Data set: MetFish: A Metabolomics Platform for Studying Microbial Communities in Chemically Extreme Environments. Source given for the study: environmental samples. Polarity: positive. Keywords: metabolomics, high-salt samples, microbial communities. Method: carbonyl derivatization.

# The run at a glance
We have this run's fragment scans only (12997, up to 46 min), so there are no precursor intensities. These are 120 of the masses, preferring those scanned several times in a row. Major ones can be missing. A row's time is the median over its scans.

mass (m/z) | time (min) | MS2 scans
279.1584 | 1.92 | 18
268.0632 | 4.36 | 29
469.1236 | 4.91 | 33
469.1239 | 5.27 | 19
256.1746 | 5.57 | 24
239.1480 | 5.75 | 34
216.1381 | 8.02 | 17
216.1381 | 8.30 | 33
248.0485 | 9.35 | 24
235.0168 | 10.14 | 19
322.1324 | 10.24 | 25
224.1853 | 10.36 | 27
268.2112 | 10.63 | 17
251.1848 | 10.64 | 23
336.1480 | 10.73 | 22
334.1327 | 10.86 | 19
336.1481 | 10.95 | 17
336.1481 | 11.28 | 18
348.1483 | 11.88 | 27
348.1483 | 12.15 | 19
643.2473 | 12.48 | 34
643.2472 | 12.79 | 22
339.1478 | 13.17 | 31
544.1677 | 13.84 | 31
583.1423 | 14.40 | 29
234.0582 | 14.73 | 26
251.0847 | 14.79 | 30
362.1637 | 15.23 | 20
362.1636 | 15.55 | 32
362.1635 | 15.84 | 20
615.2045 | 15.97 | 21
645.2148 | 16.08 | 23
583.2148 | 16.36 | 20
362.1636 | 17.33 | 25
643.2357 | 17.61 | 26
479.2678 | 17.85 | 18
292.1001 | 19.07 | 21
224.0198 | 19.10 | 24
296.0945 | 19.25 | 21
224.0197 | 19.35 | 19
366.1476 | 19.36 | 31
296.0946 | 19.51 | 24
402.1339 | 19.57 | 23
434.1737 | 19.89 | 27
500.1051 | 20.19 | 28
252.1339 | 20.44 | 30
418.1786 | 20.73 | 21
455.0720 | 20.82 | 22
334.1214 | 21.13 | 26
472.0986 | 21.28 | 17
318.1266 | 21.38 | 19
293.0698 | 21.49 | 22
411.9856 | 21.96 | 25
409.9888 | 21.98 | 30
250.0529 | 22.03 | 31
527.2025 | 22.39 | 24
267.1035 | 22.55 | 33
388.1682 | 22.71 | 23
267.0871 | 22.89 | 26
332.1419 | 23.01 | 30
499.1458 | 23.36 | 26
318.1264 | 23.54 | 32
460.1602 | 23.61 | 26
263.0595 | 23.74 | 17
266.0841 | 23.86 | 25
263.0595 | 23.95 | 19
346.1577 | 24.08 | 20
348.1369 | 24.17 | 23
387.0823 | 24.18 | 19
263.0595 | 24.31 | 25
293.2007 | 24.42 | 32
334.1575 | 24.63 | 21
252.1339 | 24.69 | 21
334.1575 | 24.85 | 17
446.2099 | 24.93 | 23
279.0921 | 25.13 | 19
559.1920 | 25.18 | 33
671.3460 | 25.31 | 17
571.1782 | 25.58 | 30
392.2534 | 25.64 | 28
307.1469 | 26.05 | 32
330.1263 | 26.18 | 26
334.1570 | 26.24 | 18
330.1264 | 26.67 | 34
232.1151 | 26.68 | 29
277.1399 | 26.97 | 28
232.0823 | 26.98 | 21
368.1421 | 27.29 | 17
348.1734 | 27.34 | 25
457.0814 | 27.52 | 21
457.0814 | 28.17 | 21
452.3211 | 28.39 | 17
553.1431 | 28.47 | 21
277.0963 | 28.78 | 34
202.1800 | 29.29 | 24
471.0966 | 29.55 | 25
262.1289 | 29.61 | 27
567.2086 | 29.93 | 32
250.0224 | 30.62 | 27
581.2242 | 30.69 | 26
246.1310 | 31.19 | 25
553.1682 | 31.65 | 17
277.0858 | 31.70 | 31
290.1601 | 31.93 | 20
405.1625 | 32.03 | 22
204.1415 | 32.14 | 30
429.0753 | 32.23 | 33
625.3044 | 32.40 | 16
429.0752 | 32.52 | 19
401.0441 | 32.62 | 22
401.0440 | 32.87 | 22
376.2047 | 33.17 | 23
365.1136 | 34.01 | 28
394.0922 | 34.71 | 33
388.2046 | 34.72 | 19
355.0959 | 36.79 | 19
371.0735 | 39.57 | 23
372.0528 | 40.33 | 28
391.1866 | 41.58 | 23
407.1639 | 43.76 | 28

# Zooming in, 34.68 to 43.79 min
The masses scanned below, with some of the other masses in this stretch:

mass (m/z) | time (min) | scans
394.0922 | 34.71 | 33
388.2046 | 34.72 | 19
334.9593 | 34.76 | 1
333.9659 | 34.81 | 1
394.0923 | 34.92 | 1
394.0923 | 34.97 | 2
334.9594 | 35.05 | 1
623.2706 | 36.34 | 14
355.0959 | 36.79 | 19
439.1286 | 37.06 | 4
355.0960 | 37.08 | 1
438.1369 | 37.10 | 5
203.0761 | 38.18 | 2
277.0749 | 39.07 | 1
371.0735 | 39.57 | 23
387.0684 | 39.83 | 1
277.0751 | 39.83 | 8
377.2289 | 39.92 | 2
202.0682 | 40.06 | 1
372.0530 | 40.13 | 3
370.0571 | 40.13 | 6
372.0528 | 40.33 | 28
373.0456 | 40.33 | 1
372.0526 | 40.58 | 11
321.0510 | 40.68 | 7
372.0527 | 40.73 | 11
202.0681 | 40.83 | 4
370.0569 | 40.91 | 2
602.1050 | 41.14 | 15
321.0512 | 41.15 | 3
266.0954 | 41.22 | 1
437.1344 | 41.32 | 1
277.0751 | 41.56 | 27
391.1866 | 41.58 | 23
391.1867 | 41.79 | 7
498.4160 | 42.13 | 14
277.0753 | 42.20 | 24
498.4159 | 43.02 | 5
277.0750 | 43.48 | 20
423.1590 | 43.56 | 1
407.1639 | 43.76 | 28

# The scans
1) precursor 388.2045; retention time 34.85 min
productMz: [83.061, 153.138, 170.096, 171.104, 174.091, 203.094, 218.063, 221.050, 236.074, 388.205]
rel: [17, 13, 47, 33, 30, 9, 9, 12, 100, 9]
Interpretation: C21H30N3O2S+; most likely C21H29N3O2S as [M+H]+. No structure assigned. Estimated probability 0.91. Likely class: Naphthalenes.
Assigned peaks:
- 83.061 = C4H7N2+
- 153.138 = C9H17N2+
- 218.063 = C12H12NOS+
- 236.074 = C12H14NO2S+
- 388.205 = C21H30N3O2S+ (precursor)

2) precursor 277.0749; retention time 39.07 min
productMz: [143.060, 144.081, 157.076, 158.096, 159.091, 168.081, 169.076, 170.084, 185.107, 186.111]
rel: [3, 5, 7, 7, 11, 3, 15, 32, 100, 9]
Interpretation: Likely calcium adduct ion: CaC14H13N4+. Estimated probability 0.53.

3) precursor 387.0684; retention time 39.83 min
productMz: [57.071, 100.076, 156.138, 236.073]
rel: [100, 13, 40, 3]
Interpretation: Low-mass fragments fit 57.071 C4H9+. Candidate ion formulas, none certain: C17H21Cl2N2O2S+, score 0.12.

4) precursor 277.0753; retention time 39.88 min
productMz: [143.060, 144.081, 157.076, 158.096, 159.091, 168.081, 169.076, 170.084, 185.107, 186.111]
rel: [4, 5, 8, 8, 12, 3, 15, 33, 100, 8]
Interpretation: Likely calcium adduct ion: CaC14H13N4+. Estimated probability 0.53.

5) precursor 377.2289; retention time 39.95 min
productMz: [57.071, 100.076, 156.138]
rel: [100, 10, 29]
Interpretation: Low-mass fragments fit 57.071 C4H9+. Candidate ion formulas, none certain: C17H33N2O7+, score 0.11.

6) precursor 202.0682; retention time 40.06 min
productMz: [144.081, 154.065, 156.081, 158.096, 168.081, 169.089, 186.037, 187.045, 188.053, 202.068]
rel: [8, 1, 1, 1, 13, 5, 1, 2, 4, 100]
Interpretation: Composition C12H12NS+; not identified further. Estimated probability 1.00.
Assigned peaks:
- 144.081 = C10H10N+ loss of C2H2S
- 154.065 = C11H8N+ loss of CH4S
- 156.081 = C11H10N+ loss of CH2S
- 158.096 = C11H12N+ loss of CS
- 168.081 = C12H10N+ loss of H2S
- 188.053 = C11H10NS+ loss of CH2
- 202.068 = C12H12NS+ (precursor)

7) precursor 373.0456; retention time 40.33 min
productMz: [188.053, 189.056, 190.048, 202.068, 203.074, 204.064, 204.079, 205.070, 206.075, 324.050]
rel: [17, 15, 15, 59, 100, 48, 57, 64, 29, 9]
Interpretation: Candidate ion formulas, none certain: C12H13N4O8S+, score 0.15.

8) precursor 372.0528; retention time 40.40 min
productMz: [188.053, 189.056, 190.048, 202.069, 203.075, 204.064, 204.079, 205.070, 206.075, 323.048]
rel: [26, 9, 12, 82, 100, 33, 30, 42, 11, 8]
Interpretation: Candidate ion formulas, none certain: C18H14NO6S+, score 0.35.

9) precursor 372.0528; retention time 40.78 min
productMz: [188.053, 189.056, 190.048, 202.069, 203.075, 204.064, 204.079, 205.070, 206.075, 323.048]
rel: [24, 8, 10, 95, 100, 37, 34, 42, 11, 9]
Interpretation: Candidate ion formulas, none certain: C18H14NO6S+, score 0.34.

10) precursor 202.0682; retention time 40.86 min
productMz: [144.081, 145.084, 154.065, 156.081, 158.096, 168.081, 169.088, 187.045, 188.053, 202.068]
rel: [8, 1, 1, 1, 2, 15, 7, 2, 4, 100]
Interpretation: Composition C12H12NS+; not identified further. Estimated probability 1.00.
Assigned peaks:
- 144.081 = C10H10N+ loss of C2H2S
- 154.065 = C11H8N+ loss of CH4S
- 156.081 = C11H10N+ loss of CH2S
- 158.096 = C11H12N+ loss of CS
- 168.081 = C12H10N+ loss of H2S
- 188.053 = C11H10NS+ loss of CH2
- 202.068 = C12H12NS+ (precursor)

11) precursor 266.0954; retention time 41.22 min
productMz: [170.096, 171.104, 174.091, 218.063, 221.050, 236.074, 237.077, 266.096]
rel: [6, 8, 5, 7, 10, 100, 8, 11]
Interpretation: Likely metal adduct ion. Estimated probability 0.78.

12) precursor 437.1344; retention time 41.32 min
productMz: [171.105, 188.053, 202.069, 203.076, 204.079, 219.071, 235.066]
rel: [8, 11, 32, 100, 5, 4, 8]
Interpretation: C24H25N2O2S2+; most likely C24H24N2O2S2 as [M+H]+. No structure assigned. Estimated probability 0.78.
Ranked candidates for C24H24N2O2S2 [M+H]+:
- CN(C)c1cccc2c(SS(=O)(=O)c3cccc4c(N(C)C)cccc34)cccc12 (in silico) 15%
- something else 85%
Assigned peaks:
- 188.053 = C11H10NS+
- 202.069 = C12H12NS+

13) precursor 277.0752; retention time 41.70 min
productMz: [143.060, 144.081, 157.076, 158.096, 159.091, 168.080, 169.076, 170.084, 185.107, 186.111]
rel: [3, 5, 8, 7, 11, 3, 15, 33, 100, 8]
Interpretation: Likely calcium adduct ion: CaC14H13N4+. Estimated probability 0.53.

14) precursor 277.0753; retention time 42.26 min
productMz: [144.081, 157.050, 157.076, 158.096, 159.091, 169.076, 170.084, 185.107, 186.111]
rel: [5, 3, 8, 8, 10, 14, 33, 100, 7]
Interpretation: Likely calcium adduct ion: CaC14H13N4+. Estimated probability 0.53.

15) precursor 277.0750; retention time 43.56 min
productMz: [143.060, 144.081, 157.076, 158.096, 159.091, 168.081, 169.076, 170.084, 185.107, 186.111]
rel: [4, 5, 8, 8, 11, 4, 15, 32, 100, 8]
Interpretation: Likely calcium adduct ion: CaC14H13N4+. Estimated probability 0.53.

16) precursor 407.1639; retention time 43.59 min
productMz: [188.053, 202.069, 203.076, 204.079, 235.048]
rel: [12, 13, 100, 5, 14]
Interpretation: Candidate ion formulas, none certain: C20H27N2O5S+, score 0.13.

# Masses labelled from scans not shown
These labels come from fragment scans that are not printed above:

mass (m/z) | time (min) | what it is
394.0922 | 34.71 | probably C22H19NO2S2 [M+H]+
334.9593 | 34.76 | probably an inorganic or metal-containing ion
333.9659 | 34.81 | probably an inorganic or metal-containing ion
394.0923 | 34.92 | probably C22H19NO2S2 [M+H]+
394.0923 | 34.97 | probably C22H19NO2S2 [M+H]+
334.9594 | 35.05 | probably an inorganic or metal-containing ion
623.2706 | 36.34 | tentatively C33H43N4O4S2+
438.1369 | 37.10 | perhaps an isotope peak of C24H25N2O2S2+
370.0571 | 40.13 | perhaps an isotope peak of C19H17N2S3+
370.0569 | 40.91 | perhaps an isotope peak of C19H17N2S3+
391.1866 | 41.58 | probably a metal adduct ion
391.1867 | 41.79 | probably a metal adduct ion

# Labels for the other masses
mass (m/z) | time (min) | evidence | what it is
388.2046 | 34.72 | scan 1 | probably C21H29N3O2S [M+H]+
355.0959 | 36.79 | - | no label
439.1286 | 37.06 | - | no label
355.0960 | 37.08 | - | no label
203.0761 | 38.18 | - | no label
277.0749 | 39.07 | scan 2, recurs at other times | probably a calcium adduct ion (perhaps background, or a peak's tail)
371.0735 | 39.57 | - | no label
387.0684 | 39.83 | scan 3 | no label
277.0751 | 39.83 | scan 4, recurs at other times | probably a calcium adduct ion (perhaps background, or a peak's tail)
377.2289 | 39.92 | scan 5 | no label
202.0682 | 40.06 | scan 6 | C12H12NS+
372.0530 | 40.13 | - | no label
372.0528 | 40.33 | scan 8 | no label
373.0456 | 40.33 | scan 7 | no label
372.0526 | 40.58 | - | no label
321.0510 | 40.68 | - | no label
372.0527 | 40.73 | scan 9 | no label
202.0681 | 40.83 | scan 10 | C12H12NS+
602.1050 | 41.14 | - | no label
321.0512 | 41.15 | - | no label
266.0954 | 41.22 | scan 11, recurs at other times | probably a metal adduct ion (perhaps background, or a peak's tail)
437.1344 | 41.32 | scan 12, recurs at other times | probably C24H24N2O2S2 [M+H]+ (perhaps background, or a peak's tail)
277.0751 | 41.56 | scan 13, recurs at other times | probably a calcium adduct ion (perhaps background, or a peak's tail)
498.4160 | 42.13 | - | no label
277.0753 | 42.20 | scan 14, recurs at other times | probably a calcium adduct ion (perhaps background, or a peak's tail)
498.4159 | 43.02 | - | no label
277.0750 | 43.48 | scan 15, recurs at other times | probably a calcium adduct ion (perhaps background, or a peak's tail)
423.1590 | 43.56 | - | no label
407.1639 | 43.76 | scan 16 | no label